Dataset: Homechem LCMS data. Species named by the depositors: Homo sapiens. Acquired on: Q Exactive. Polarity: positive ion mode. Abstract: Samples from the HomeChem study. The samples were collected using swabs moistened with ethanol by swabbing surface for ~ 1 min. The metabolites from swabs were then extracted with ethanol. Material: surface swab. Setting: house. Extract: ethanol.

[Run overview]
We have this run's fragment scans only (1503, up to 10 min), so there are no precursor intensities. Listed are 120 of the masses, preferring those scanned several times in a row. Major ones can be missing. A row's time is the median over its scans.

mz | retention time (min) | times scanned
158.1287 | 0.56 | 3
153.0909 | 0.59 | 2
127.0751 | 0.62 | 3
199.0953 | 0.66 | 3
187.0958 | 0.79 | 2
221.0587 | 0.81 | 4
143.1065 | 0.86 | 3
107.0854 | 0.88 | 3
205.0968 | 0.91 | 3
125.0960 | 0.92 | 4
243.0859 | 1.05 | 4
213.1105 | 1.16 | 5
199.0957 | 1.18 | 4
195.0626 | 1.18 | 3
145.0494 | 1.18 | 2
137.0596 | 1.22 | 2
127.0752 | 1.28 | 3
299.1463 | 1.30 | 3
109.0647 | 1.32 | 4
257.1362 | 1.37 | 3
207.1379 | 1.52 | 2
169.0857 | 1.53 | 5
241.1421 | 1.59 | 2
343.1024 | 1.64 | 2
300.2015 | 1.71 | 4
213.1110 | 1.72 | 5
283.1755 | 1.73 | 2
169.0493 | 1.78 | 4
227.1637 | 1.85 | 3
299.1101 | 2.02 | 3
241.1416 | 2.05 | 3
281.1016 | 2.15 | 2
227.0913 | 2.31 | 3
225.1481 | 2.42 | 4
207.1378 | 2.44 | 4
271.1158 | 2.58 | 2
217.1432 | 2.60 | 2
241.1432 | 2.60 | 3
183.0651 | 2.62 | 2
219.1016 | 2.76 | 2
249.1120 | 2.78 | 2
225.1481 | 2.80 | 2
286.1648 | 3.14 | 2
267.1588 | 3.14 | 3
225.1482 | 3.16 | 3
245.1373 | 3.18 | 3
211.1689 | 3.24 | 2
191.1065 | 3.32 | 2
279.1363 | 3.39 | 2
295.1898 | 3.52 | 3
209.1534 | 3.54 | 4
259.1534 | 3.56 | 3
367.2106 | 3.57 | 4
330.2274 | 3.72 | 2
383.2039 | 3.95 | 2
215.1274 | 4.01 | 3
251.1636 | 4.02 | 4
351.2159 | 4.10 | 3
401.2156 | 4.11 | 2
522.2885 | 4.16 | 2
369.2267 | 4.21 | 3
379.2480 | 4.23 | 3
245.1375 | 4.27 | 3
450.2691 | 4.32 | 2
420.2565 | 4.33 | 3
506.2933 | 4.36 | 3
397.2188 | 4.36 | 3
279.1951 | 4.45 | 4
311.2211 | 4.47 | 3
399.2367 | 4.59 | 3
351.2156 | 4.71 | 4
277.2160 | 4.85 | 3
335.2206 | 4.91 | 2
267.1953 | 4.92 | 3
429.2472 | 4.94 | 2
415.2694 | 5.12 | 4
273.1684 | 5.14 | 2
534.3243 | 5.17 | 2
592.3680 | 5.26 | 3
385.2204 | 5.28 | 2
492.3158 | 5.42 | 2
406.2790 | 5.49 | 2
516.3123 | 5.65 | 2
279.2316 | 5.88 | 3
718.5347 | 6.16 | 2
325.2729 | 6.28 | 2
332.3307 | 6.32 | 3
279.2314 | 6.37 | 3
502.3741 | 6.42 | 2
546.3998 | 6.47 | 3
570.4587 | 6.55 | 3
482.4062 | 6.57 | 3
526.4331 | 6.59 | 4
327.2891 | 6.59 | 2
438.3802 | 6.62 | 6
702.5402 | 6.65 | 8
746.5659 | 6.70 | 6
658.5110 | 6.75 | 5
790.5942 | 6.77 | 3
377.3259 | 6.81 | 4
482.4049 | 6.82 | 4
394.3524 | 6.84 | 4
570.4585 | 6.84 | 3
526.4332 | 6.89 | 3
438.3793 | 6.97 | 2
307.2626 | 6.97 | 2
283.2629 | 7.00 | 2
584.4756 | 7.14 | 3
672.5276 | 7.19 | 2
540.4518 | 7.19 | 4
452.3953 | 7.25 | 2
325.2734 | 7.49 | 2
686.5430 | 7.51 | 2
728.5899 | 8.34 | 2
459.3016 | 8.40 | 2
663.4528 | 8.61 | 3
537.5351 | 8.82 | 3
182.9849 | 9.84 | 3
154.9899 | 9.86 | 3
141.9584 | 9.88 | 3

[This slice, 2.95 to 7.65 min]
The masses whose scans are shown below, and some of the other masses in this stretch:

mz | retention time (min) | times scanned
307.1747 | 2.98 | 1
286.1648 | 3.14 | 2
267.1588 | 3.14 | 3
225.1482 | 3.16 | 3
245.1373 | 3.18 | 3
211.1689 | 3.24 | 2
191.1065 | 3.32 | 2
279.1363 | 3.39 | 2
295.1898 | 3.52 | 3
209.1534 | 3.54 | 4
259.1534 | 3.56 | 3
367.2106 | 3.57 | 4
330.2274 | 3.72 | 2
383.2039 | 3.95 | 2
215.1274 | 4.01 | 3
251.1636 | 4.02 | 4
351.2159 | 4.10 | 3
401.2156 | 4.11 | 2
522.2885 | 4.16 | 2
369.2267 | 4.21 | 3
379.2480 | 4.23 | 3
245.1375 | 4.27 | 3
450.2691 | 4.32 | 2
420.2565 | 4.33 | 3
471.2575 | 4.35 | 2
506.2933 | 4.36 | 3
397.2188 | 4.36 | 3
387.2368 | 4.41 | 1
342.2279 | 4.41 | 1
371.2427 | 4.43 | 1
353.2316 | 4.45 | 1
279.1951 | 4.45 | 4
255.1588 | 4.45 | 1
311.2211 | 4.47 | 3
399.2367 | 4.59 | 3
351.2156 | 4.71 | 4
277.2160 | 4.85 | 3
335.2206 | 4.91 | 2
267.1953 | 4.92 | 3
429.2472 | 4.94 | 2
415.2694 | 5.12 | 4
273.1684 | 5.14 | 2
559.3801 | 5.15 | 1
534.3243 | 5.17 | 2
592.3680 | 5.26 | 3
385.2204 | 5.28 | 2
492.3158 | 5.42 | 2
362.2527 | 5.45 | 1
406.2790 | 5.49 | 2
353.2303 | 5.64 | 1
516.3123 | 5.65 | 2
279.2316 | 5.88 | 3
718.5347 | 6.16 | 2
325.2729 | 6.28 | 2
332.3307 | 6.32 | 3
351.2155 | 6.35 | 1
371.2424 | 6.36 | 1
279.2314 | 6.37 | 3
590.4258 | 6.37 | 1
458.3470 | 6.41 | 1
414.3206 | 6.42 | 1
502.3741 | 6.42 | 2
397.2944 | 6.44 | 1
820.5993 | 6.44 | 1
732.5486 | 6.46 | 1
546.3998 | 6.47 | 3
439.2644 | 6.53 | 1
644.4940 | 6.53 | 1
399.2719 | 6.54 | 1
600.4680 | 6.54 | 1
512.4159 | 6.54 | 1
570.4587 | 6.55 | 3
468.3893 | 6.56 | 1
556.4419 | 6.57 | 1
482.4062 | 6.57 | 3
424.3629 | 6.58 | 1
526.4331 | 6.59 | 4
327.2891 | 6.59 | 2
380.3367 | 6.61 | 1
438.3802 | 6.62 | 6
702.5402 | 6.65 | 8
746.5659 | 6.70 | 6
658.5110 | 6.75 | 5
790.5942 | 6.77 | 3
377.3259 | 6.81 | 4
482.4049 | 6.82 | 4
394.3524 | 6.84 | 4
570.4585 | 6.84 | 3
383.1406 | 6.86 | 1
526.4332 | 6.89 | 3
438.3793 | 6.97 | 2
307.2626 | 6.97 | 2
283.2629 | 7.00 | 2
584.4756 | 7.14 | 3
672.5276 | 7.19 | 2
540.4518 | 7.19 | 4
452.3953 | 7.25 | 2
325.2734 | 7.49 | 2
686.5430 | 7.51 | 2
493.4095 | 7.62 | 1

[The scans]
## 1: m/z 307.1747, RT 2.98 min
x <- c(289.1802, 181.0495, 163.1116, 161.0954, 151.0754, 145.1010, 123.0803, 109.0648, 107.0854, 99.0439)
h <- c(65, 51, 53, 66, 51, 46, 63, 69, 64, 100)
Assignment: Tentative composition C14H27O7+.
Peaks: 99.0439 C5H7O2+ | 107.0854 C8H11+ | 109.0648 C7H9O+ | 123.0803 C8H11O+ | 145.1010 C11H13+ | 151.0754 C9H11O2+ | 161.0954 C11H13O+ | 163.1116 C11H15O+

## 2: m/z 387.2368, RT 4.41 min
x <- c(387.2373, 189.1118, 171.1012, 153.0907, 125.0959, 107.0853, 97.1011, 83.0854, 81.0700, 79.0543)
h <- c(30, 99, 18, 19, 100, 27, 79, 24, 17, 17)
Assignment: Composition C20H35O7+; not identified further.
Peaks: 79.0543 C6H7+ | 81.0700 C6H9+ | 83.0854 C6H11+ | 97.1011 C7H13+ | 107.0853 C8H11+ | 153.0907 C9H13O2+ | 171.1012 C9H15O3+ | 189.1118 C9H17O4+ | 387.2373 C20H35O7+ precursor

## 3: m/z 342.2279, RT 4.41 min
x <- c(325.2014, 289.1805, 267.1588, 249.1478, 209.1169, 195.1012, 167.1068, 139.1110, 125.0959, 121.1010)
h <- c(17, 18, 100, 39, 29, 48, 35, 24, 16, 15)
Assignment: C18H32NO5+; most likely C18H28O5 as [M+NH4]+. No structure assigned.
Peaks: 121.1010 C9H13+ | 139.1110 C9H15O+ | 167.1068 C10H15O2+ | 195.1012 C11H15O3+ | 209.1169 C12H17O3+ | 249.1478 C15H21O3+ | 267.1588 C15H23O4+ | 289.1805 C18H25O3+ | 325.2014 C18H29O5+

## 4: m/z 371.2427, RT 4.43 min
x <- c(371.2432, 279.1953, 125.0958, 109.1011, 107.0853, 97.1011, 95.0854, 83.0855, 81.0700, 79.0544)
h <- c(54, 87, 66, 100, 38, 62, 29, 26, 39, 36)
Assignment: Composition C20H35O6+; not identified further. This ion alone may not settle the call.
Peaks: 79.0544 C6H7+ | 81.0700 C6H9+ | 83.0855 C6H11+ | 95.0854 C7H11+ | 97.1011 C7H13+ | 107.0853 C8H11+ | 109.1011 C8H13+ | 279.1953 C17H27O3+ | 371.2432 C20H35O6+ precursor

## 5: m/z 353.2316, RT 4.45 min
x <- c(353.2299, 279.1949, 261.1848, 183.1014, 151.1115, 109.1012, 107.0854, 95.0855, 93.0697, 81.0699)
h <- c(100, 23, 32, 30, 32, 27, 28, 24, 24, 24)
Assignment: C20H33O5+; most likely C20H32O5 as [M+H]+. No structure assigned.
Peaks: 81.0699 C6H9+ | 93.0697 C7H9+ | 95.0855 C7H11+ | 107.0854 C8H11+ | 109.1012 C8H13+ | 151.1115 C10H15O+ | 183.1014 C10H15O3+ | 261.1848 C17H25O2+ | 279.1949 C17H27O3+ | 353.2299 C20H33O5+ precursor

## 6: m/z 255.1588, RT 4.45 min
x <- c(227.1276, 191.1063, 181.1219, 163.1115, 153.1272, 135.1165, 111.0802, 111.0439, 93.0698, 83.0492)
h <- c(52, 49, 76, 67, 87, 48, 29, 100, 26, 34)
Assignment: C14H23O4+; most likely C14H22O4 as [M+H]+. No structure assigned.
Peaks: 83.0492 C5H7O+ | 93.0698 C7H9+ | 111.0439 C6H7O2+ | 111.0802 C7H11O+ | 135.1165 C10H15+ | 153.1272 C10H17O+ | 163.1115 C11H15O+ | 181.1219 C11H17O2+ | 191.1063 C12H15O2+ | 227.1276 C12H19O4+
Ranked candidates for C14H22O4 [M+H]+: 0.10 ethyl 7-(3-hydroxy-5-oxocyclopenten-1-yl)heptanoate, CCOC(=O)CCCCCCC1=CC(O)CC1=O | 0.10 ethyl 7-(2,5-dioxocyclopentyl)heptanoate, CCOC(=O)CCCCCCC1C(=O)CCC1=O | 0.80 other

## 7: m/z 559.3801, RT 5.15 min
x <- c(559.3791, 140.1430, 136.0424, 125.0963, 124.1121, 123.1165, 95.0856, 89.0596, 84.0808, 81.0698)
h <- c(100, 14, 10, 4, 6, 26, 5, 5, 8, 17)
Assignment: Low-mass fragments fit 140.1430 C9H18N+, 124.1121 C8H14N+, 123.1165 C9H15+, 95.0856 C7H11+, 89.0596 C4H9O2+, 84.0808 C5H10N+, 81.0698 C6H9+. Commonly read as 89.0596 (polyethylene glycol unit), 84.0808 (lysine or pipecolate immonium), though other structures fit.

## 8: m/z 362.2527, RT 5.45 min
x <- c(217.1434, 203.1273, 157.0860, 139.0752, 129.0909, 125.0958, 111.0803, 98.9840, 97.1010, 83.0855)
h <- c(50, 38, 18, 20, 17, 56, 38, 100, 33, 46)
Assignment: Composition C18H36NO6+; not identified further. Likely class: Fatty Acyls.
Peaks: 83.0855 C6H11+ | 97.1010 C7H13+ | 111.0803 C7H11O+ | 129.0909 C7H13O2+ | 139.0752 C8H11O2+ | 157.0860 C8H13O3+ | 203.1273 C10H19O4+ | 217.1434 C11H21O4+

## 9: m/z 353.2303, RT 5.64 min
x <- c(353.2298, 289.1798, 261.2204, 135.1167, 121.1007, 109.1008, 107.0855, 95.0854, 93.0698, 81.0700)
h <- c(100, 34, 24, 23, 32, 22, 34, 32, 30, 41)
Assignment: C18H34NaO5+; most likely C18H34O5 as [M+Na]+. No structure assigned. This ion alone may not settle the call.
Peaks: 81.0700 C6H9+ | 93.0698 C7H9+ | 95.0854 C7H11+ | 107.0855 C8H11+ | 109.1008 C8H13+ | 121.1007 C9H13+ | 135.1167 C10H15+ | 261.2204 C18H29O+ | 353.2298 C18H34NaO5+ precursor

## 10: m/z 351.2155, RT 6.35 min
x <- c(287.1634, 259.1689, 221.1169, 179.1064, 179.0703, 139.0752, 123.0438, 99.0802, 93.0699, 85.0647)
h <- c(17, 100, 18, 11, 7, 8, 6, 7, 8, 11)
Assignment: C20H31O5+; most likely C20H30O5 as [M+H]+. No structure assigned. A better scan would help confirm this.
Peaks: 85.0647 C5H9O+ | 93.0699 C7H9+ | 99.0802 C6H11O+ | 123.0438 C7H7O2+ | 139.0752 C8H11O2+ | 179.0703 C10H11O3+ | 179.1064 C11H15O2+ | 221.1169 C13H17O3+ | 259.1689 C17H23O2+ | 287.1634 C18H23O3+

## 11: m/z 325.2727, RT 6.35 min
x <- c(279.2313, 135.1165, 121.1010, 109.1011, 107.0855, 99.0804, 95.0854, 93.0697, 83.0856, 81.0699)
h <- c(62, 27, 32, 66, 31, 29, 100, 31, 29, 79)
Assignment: C20H37O3+; most likely C20H36O3 as [M+H]+. No structure assigned. Likely class: Fatty Acyls.
Peaks: 81.0699 C6H9+ | 83.0856 C6H11+ | 93.0697 C7H9+ | 95.0854 C7H11+ | 99.0804 C6H11O+ | 107.0855 C8H11+ | 109.1011 C8H13+ | 121.1010 C9H13+ | 135.1165 C10H15+ | 279.2313 C18H31O2+

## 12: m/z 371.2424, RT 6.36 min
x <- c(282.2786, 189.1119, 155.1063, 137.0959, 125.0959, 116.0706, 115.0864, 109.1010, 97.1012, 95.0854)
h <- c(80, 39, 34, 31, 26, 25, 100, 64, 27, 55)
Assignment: Tentative composition C20H35O6+.
Peaks: 95.0854 C7H11+ | 97.1012 C7H13+ | 109.1010 C8H13+ | 137.0959 C9H13O+ | 155.1063 C9H15O2+ | 189.1119 C9H17O4+

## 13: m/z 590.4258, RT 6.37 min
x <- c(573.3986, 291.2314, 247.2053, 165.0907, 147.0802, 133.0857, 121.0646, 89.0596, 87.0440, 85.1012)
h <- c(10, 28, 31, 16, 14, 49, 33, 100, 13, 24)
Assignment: [M+NH4]+ of C31H56O9; a weak lead is CCCCCCCCCc1ccc(OCCOCCOCCOCCOCCOCCOCCOCCO)cc1 or something close to it. Likely class: Phenol ethers.
Peaks: 85.1012 C6H13+ | 87.0440 C4H7O2+ | 121.0646 C8H9O+ | 147.0802 C10H11O+ | 165.0907 C10H13O2+ | 247.2053 C17H27O+ | 291.2314 C19H31O2+ | 573.3986 C31H57O9+
Ranked candidates for C31H56O9 [M+NH4]+: 0.30 CCCCCCCCCc1ccc(OCCOCCOCCOCCOCCOCCOCCOCCO)cc1 | 0.20 CCCCCCC(C)(C)c1ccc(OCCOCCOCCOCCOCCOCCOCCOCCO)cc1 | 0.50 other

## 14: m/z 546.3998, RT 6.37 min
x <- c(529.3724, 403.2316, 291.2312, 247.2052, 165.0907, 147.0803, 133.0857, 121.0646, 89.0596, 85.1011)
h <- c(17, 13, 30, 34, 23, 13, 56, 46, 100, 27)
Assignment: [M+NH4]+ of C29H52O8; a weak lead is CCCCCCCCCc1ccc(OCCOCCOCCOCCOCCOCCOCCO)cc1 or something close to it. Likely class: Benzene and substituted derivatives.
Peaks: 85.1011 C6H13+ | 121.0646 C8H9O+ | 147.0803 C10H11O+ | 165.0907 C10H13O2+ | 247.2052 C17H27O+ | 291.2312 C19H31O2+ | 403.2316 C20H35O8+ | 529.3724 C29H53O8+
Ranked candidates for C29H52O8 [M+NH4]+: 0.22 CCCCCCCCCc1ccc(OCCOCCOCCOCCOCCOCCOCCO)cc1 | 0.18 CCCCCCC(C)(C)c1ccc(OCCOCCOCCOCCOCCOCCOCCO)cc1 | 0.60 other

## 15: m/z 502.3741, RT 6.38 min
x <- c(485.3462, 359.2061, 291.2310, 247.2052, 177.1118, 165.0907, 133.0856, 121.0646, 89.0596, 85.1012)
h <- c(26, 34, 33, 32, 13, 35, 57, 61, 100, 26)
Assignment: C27H52NO7+; most likely C27H48O7 as [M+NH4]+. No structure assigned.
Peaks: 85.1012 C6H13+ | 121.0646 C8H9O+ | 165.0907 C10H13O2+ | 247.2052 C17H27O+ | 359.2061 C18H31O7+ | 485.3462 C27H49O7+
Ranked candidates for C27H48O7 [M+NH4]+: 0.21 CCCCCCC(C)(C)c1ccc(OCCOCCOCCOCCOCCOCCO)cc1 | 0.14 CCCCCCCCCc1ccc(OCCOCCOCCOCCOCCOCCO)cc1 | 0.65 other

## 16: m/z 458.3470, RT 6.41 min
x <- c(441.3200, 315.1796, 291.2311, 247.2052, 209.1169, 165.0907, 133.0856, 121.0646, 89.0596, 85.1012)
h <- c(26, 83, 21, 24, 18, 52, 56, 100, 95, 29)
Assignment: C25H48NO6+; most likely C25H44O6 as [M+NH4]+. No structure assigned. Likely class: Benzene and substituted derivatives.
Peaks: 85.1012 C6H13+ | 121.0646 C8H9O+ | 165.0907 C10H13O2+ | 209.1169 C12H17O3+ | 247.2052 C17H27O+ | 315.1796 C16H27O6+ | 441.3200 C25H45O6+
Ranked candidates for C25H44O6 [M+NH4]+: 0.28 CCCCCCC(C)(C)c1ccc(OCCOCCOCCOCCOCCO)cc1 | 0.14 CCCCCCCCCc1ccc(OCCOCCOCCOCCOCCO)cc1 | 0.58 other

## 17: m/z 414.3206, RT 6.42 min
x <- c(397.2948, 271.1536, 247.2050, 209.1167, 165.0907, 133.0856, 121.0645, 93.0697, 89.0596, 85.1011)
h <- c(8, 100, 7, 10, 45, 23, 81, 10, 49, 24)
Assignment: C23H44NO5+; most likely C23H40O5 as [M+NH4]+. No structure assigned.
Peaks: 85.1011 C6H13+ | 93.0697 C7H9+ | 121.0645 C8H9O+ | 165.0907 C10H13O2+ | 209.1167 C12H17O3+ | 271.1536 C14H23O5+ | 397.2948 C23H41O5+

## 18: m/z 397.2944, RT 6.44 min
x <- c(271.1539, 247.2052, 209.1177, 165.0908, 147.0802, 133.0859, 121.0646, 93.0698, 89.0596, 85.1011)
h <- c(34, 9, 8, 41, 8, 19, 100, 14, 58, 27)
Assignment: Elutes with scan 17, and the two masses fit one molecule, C23H40O5, as [M+NH4]+ there and [M+H]+ here. That would make the ion C23H41O5+.
Peaks: 85.1011 C6H13+ | 93.0698 C7H9+ | 121.0646 C8H9O+ | 147.0802 C10H11O+ | 165.0908 C10H13O2+ | 209.1177 C12H17O3+ | 247.2052 C17H27O+ | 271.1539 C14H23O5+
Ranked candidates for C23H40O5 [M+H]+: 0.25 CCCCCCC(C)(C)c1ccc(OCCOCCOCCOCCO)cc1 | 0.19 nonoxynol 4, CCCCCCCCCc1ccc(OCCOCCOCCOCCO)cc1 | 0.56 other

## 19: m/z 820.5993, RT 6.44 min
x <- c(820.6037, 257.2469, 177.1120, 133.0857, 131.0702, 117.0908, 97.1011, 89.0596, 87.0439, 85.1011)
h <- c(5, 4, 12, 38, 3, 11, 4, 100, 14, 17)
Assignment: C40H86NO15+; most likely C40H82O15 as [M+NH4]+. No structure assigned.
Peaks: 85.1011 C6H13+ | 87.0439 C4H7O2+ | 89.0596 C4H9O2+ | 97.1011 C7H13+ | 117.0908 C6H13O2+ | 133.0857 C6H13O3+ | 177.1120 C8H17O4+ | 257.2469 C16H33O2+ | 820.6037 C40H86NO15+ precursor

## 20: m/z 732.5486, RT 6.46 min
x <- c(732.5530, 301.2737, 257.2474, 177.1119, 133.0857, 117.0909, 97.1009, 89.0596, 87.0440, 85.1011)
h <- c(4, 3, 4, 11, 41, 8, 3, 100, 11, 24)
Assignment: [M+NH4]+ of C36H74O13; a weak lead is CCCCCCCCCCCCOCCOCCOCCOCCOCCOCCOCCOCCOCCOCCOCCOCCO or something close to it. Likely class: Organooxygen compounds.
Peaks: 85.1011 C6H13+ | 87.0440 C4H7O2+ | 89.0596 C4H9O2+ | 117.0909 C6H13O2+ | 133.0857 C6H13O3+ | 177.1119 C8H17O4+ | 257.2474 C16H33O2+ | 732.5530 C36H78NO13+ precursor

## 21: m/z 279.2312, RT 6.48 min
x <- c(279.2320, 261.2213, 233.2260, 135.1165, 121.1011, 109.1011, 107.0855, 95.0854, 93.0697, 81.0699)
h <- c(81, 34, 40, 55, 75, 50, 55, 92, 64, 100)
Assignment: Likely the lipid FA 18:3 (C18H30O2, [M+H]+).
Peaks: 81.0699 C6H9+ | 93.0697 C7H9+ | 95.0854 C7H11+ | 107.0855 C8H11+ | 109.1011 C8H13+ | 121.1011 C9H13+ | 135.1165 C10H15+ | 233.2260 C17H29+ | 261.2213 C18H29O+ | 279.2320 C18H31O2+ precursor

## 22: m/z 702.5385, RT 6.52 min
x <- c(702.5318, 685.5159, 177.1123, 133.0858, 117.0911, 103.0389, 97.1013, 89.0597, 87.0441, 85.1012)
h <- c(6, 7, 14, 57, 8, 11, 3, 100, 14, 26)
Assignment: C35H76NO12+; most likely C35H72O12 as [M+NH4]+. No structure assigned. Likely class: Organooxygen compounds.
Peaks: 85.1012 C6H13+ | 87.0441 C4H7O2+ | 89.0597 C4H9O2+ | 103.0389 C4H7O3+ | 117.0911 C6H13O2+ | 133.0858 C6H13O3+ | 177.1123 C8H17O4+ | 702.5318 C35H76NO12+ precursor
Ranked candidates for C35H72O12 [M+NH4]+: 0.47 CCCCCCCCCCCCCOCCOCCOCCOCCOCCOCCOCCOCCOCCOCCOCCO | 0.04 CC(C)CCCCCCCCCCOCCOCCOCCOCCOCCOCCOCCOCCOCCOCCOCCO | 0.49 other

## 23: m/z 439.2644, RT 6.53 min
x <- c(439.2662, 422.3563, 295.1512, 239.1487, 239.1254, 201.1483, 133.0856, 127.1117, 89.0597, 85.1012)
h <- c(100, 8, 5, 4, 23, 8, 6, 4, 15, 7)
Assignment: C22H40NaO7+; most likely C22H40O7 as [M+Na]+. No structure assigned. This ion alone may not settle the call.
Peaks: 85.1012 C6H13+ | 89.0597 C4H9O2+ | 127.1117 C8H15O+ | 133.0856 C6H13O3+ | 201.1483 C11H21O3+ | 239.1254 C11H20NaO4+ | 239.1487 C10H23O6+ | 295.1512 C14H24NaO5+ | 439.2662 C22H40NaO7+ precursor

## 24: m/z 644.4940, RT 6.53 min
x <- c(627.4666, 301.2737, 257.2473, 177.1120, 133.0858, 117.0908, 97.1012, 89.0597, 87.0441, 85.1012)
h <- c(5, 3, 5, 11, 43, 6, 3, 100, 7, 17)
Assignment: [M+NH4]+ of C32H66O11; a weak lead is CCCCCCCCCCCCOCCOCCOCCOCCOCCOCCOCCOCCOCCOCCO or something close to it. Likely class: Organooxygen compounds.
Peaks: 85.1012 C6H13+ | 87.0441 C4H7O2+ | 89.0597 C4H9O2+ | 117.0908 C6H13O2+ | 133.0858 C6H13O3+ | 177.1120 C8H17O4+ | 257.2473 C16H33O2+ | 627.4666 C32H67O11+

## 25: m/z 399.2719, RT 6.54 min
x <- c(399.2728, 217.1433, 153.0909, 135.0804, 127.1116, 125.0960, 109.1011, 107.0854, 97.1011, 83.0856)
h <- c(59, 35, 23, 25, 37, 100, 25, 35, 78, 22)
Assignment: Tentative composition C22H39O6+. A better scan would help confirm this.
Peaks: 83.0856 C6H11+ | 97.1011 C7H13+ | 107.0854 C8H11+ | 109.1011 C8H13+ | 127.1116 C8H15O+ | 153.0909 C9H13O2+ | 217.1433 C11H21O4+ | 399.2728 C22H39O6+ precursor

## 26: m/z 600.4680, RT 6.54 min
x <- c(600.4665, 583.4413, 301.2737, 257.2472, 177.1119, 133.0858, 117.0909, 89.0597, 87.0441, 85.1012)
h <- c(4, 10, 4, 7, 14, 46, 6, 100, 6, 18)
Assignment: [M+NH4]+ of C30H62O10; a weak lead is CCCCCCCCCCOCC(C)OCC(C)OCCOCCOCCOCCOCCOCCOCCO or something close to it.
Peaks: 85.1012 C6H13+ | 87.0441 C4H7O2+ | 89.0597 C4H9O2+ | 117.0909 C6H13O2+ | 133.0858 C6H13O3+ | 177.1119 C8H17O4+ | 257.2472 C16H33O2+ | 301.2737 C18H37O3+ | 583.4413 C30H63O10+ | 600.4665 C30H66NO10+ precursor

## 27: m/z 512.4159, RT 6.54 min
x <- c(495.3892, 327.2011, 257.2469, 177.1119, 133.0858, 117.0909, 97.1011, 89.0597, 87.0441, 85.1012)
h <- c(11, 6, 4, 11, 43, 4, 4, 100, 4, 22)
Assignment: [M+NH4]+ of C26H54O8; probably Dodecylheptaglycol, CCCCCCCCCCCCOCCOCCOCCOCCOCCOCCOCCO or a near isomer. Likely class: Organooxygen compounds.
Peaks: 85.1012 C6H13+ | 87.0441 C4H7O2+ | 89.0597 C4H9O2+ | 97.1011 C7H13+ | 117.0909 C6H13O2+ | 133.0858 C6H13O3+ | 177.1119 C8H17O4+ | 257.2469 C16H33O2+ | 327.2011 C14H31O8+ | 495.3892 C26H55O8+

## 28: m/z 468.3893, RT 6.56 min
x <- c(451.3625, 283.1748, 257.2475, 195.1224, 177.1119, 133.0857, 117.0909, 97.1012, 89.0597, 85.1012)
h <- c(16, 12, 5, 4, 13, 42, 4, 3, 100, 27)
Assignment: C24H54NO7+; most likely C24H50O7 as [M+NH4]+. No structure assigned. Likely class: Organooxygen compounds.
Peaks: 85.1012 C6H13+ | 117.0909 C6H13O2+ | 195.1224 C8H19O5+ | 257.2475 C16H33O2+ | 283.1748 C12H27O7+ | 451.3625 C24H51O7+
Ranked candidates for C24H50O7 [M+NH4]+: 0.38 Hexaethylene glycol monododecyl ether, CCCCCCCCCCCCOCCOCCOCCOCCOCCOCCO | 0.05 CCCCCCCCCCC(C)OCCOCCOCCOCCOCCOCCO (in silico) | 0.57 other

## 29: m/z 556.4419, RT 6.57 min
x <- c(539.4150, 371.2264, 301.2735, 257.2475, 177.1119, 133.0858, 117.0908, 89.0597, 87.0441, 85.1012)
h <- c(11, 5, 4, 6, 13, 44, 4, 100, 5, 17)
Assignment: [M+NH4]+ of C28H58O9; a weak lead is Octaethylene glycol monododecyl ether, CCCCCCCCCCCCOCCOCCOCCOCCOCCOCCOCCOCCO or something close to it. Likely class: Organooxygen compounds.
Peaks: 85.1012 C6H13+ | 87.0441 C4H7O2+ | 89.0597 C4H9O2+ | 117.0908 C6H13O2+ | 133.0858 C6H13O3+ | 177.1119 C8H17O4+ | 257.2475 C16H33O2+ | 371.2264 C16H35O9+ | 539.4150 C28H59O9+

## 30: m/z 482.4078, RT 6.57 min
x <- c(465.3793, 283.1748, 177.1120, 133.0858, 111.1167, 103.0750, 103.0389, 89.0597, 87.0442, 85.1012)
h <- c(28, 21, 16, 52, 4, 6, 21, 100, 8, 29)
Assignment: Low-mass fragments fit 133.0858 C6H13O3+, 103.0750 C5H11O2+, 103.0389 C4H7O3+, 89.0597 C4H9O2+, 87.0442 C4H7O2+, 85.1012 C6H13+. Commonly read as 133.0858 (polyethylene glycol unit), 89.0597 (polyethylene glycol unit), though other structures fit.

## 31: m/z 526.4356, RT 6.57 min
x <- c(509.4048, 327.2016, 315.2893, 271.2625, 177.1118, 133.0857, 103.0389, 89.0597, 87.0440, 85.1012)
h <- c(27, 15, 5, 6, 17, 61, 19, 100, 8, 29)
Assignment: Low-mass fragments fit 133.0857 C6H13O3+, 103.0389 C4H7O3+, 89.0597 C4H9O2+, 87.0440 C4H7O2+, 85.1012 C6H13+. Commonly read as 133.0857 (polyethylene glycol unit), 89.0597 (polyethylene glycol unit), though other structures fit.

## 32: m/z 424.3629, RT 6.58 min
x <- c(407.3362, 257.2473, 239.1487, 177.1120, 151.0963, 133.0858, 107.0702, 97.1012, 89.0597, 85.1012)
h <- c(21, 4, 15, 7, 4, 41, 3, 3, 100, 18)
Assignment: [M+NH4]+ of C22H46O6; probably Laureth-5, CCCCCCCCCCCCOCCOCCOCCOCCOCCO or a near isomer. Likely class: Organooxygen compounds.
Peaks: 85.1012 C6H13+ | 239.1487 C10H23O6+ | 407.3362 C22H47O6+

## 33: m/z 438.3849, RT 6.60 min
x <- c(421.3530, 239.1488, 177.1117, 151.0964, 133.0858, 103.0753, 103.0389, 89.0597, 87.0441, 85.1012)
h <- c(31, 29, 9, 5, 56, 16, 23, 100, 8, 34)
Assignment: Low-mass fragments fit 151.0964 C6H15O4+, 133.0858 C6H13O3+, 103.0753 C5H11O2+, 103.0389 C4H7O3+, 89.0597 C4H9O2+, 87.0441 C4H7O2+, 85.1012 C6H13+. Commonly read as 133.0858 (polyethylene glycol unit), 89.0597 (polyethylene glycol unit), though other structures fit.

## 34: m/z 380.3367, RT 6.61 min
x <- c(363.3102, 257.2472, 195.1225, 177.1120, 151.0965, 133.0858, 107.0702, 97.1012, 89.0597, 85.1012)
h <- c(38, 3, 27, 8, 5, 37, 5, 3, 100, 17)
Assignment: [M+NH4]+ of C20H42O5; probably 3,6,9,12-Tetraoxatetracosan-1-ol, CCCCCCCCCCCCOCCOCCOCCOCCO or a near isomer. Likely class: Organooxygen compounds.
Peaks: 85.1012 C6H13+ | 107.0702 C4H11O3+ | 151.0965 C6H15O4+ | 195.1225 C8H19O5+ | 363.3102 C20H43O5+

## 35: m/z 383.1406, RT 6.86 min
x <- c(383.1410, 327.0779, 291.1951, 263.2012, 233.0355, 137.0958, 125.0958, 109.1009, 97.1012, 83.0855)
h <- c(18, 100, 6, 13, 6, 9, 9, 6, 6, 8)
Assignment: C22H24O4P+; most likely C22H23O4P as [M+H]+. No structure assigned.
Peaks: 83.0855 C6H11+ | 97.1012 C7H13+ | 109.1009 C8H13+ | 137.0958 C9H13O+ | 233.0355 C12H10O3P+ | 327.0779 C18H16O4P+ | 383.1410 C22H24O4P+ precursor
Ranked candidates for C22H23O4P [M+H]+: 0.12 (4-tert-butylphenyl) diphenyl phosphate, CC(C)(C)c1ccc(OP(=O)(Oc2ccccc2)Oc2ccccc2)cc1 | 0.08 (2-tert-butylphenyl) diphenyl phosphate, CC(C)(C)c1ccccc1OP(=O)(Oc1ccccc1)Oc1ccccc1 | 0.80 other

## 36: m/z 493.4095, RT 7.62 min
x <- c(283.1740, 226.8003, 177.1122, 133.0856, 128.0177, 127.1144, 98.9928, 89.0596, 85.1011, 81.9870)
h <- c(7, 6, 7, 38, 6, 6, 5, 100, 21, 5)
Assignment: [M+H]+ of C27H56O7; a weak lead is CCCCCCCCCCCCCCCOCCOCCOCCOCCOCCOCCO or something close to it. Likely class: Organooxygen compounds.
Peaks: 85.1011 C6H13+ | 283.1740 C12H27O7+

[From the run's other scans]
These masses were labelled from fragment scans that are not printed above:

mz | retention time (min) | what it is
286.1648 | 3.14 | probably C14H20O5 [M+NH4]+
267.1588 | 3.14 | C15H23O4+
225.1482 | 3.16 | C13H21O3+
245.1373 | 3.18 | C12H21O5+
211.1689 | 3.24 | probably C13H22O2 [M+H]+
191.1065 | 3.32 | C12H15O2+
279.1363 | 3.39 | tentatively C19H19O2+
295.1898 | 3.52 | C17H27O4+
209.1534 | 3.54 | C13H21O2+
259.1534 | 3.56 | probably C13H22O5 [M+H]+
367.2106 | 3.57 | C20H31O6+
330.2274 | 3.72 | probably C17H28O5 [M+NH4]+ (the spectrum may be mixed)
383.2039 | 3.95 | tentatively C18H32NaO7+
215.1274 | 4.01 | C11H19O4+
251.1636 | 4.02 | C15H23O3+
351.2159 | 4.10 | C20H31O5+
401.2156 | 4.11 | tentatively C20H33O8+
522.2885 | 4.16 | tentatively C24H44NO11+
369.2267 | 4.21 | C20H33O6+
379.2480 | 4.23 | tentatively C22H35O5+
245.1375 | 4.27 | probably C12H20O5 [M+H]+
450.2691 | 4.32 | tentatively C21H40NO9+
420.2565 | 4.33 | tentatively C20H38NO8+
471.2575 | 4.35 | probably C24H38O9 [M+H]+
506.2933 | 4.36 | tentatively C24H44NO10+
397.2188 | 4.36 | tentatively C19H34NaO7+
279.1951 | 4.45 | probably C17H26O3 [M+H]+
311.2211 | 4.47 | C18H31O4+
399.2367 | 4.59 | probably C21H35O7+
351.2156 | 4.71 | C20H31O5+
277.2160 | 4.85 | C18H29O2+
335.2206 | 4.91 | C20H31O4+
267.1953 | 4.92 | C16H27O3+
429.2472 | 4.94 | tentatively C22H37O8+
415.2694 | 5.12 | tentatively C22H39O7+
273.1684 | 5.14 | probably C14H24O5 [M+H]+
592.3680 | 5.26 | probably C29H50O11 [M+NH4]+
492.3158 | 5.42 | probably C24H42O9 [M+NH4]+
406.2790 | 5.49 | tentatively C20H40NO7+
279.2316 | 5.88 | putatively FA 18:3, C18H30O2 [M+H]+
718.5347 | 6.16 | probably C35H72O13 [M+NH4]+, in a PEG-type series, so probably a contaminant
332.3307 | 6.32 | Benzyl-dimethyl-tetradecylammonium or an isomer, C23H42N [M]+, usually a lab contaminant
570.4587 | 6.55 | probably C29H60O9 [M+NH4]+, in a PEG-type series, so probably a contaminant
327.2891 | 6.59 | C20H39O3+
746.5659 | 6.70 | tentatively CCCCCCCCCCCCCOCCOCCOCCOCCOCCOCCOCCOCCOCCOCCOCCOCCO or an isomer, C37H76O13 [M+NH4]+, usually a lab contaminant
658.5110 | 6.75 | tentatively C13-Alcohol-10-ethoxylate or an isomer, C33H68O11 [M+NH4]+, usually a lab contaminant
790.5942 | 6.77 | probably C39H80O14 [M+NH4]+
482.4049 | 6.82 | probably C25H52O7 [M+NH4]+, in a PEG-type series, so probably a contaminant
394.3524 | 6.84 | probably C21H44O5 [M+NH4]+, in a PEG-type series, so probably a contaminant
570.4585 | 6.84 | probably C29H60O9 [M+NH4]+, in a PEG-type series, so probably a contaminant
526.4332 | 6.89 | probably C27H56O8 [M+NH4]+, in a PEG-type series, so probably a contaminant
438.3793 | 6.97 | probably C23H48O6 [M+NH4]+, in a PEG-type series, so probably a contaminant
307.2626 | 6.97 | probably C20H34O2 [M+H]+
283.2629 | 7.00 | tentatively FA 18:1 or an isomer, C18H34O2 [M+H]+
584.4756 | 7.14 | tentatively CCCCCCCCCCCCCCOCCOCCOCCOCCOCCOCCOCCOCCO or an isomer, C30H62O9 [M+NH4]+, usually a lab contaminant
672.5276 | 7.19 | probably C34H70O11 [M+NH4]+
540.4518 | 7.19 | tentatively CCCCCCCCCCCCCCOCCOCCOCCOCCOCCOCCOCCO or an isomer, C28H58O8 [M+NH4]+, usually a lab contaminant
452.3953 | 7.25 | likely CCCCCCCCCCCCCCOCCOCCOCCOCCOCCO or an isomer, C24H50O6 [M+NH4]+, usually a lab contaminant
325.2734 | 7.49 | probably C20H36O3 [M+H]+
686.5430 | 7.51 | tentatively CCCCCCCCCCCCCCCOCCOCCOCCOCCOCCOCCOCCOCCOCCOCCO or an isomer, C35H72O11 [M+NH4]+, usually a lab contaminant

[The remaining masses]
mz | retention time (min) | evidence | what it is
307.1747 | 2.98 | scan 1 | tentatively C14H27O7+
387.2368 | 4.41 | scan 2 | C20H35O7+
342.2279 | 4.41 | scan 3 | probably C18H28O5 [M+NH4]+
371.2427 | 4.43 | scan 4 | probably C20H35O6+
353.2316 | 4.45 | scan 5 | probably C20H32O5 [M+H]+
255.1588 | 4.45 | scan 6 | probably C14H22O4 [M+H]+
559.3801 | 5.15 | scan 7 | no label
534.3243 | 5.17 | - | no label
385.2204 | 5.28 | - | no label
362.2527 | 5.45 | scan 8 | C18H36NO6+
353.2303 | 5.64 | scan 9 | probably C18H34O5 [M+Na]+
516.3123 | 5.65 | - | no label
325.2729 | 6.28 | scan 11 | probably C20H36O3 [M+H]+
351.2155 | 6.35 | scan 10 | probably C20H30O5 [M+H]+
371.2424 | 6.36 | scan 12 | tentatively C20H35O6+
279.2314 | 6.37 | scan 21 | likely FA 18:3, C18H30O2 [M+H]+
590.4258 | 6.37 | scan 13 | tentatively CCCCCCCCCc1ccc(OCCOCCOCCOCCOCCOCCOCCOCCO)cc1 or an isomer, C31H56O9 [M+NH4]+, usually a lab contaminant
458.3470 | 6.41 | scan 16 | probably C25H44O6 [M+NH4]+, in a PEG-type series, so probably a contaminant
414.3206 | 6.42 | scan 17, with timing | probably [M+NH4]+ of the molecule that gives 397.2944 (C23H40O5)
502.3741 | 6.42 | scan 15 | probably C27H48O7 [M+NH4]+, in a PEG-type series, so probably a contaminant
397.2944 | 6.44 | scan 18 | probably C23H40O5 [M+H]+
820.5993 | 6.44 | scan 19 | probably C40H82O15 [M+NH4]+, in a PEG-type series, so probably a contaminant
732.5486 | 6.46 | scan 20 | tentatively CCCCCCCCCCCCOCCOCCOCCOCCOCCOCCOCCOCCOCCOCCOCCOCCO or an isomer, C36H74O13 [M+NH4]+, usually a lab contaminant
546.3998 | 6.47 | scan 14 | tentatively CCCCCCCCCc1ccc(OCCOCCOCCOCCOCCOCCOCCO)cc1 or an isomer, C29H52O8 [M+NH4]+, usually a lab contaminant
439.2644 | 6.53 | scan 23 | probably C22H40O7 [M+Na]+
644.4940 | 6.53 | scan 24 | tentatively CCCCCCCCCCCCOCCOCCOCCOCCOCCOCCOCCOCCOCCOCCO or an isomer, C32H66O11 [M+NH4]+, usually a lab contaminant
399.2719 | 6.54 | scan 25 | tentatively C22H39O6+
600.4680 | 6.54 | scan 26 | tentatively CCCCCCCCCCOCC(C)OCC(C)OCCOCCOCCOCCOCCOCCOCCO or an isomer, C30H62O10 [M+NH4]+, usually a lab contaminant
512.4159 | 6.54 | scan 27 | likely Dodecylheptaglycol or an isomer, C26H54O8 [M+NH4]+, usually a lab contaminant
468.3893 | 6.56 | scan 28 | probably C24H50O7 [M+NH4]+, in a PEG-type series, so probably a contaminant
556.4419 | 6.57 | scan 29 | tentatively Octaethylene glycol monododecyl ether or an isomer, C28H58O9 [M+NH4]+, usually a lab contaminant
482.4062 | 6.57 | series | likely an ethoxylated polymer, in a series 44.026 Da apart in neutral mass
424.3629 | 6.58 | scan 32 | likely Laureth-5 or an isomer, C22H46O6 [M+NH4]+, usually a lab contaminant
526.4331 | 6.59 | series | likely an ethoxylated polymer, in a series 44.026 Da apart in neutral mass
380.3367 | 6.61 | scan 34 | likely 3,6,9,12-Tetraoxatetracosan-1-ol or an isomer, C20H42O5 [M+NH4]+, usually a lab contaminant
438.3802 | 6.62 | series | likely an ethoxylated polymer, in a series 44.026 Da apart in neutral mass
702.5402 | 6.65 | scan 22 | probably C35H72O12 [M+NH4]+
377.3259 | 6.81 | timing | probably [M+H]+ of the molecule that gives 394.3524 (C21H44O5), in a PEG-type series, so probably a contaminant
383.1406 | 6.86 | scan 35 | probably C22H23O4P [M+H]+
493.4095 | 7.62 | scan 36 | tentatively CCCCCCCCCCCCCCCOCCOCCOCCOCCOCCOCCO or an isomer, C27H56O7 [M+H]+, usually a lab contaminant

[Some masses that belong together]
- At 6.44 min, 2 masses probably come from one molecule, C23H40O5: 397.2944 [M+H]+ and 414.3206 [M+NH4]+.
- At 6.84 min, 2 masses probably come from one molecule, C21H44O5, in a PEG-type series, so probably a contaminant: 394.3524 [M+NH4]+ and 377.3259 [M+H]+.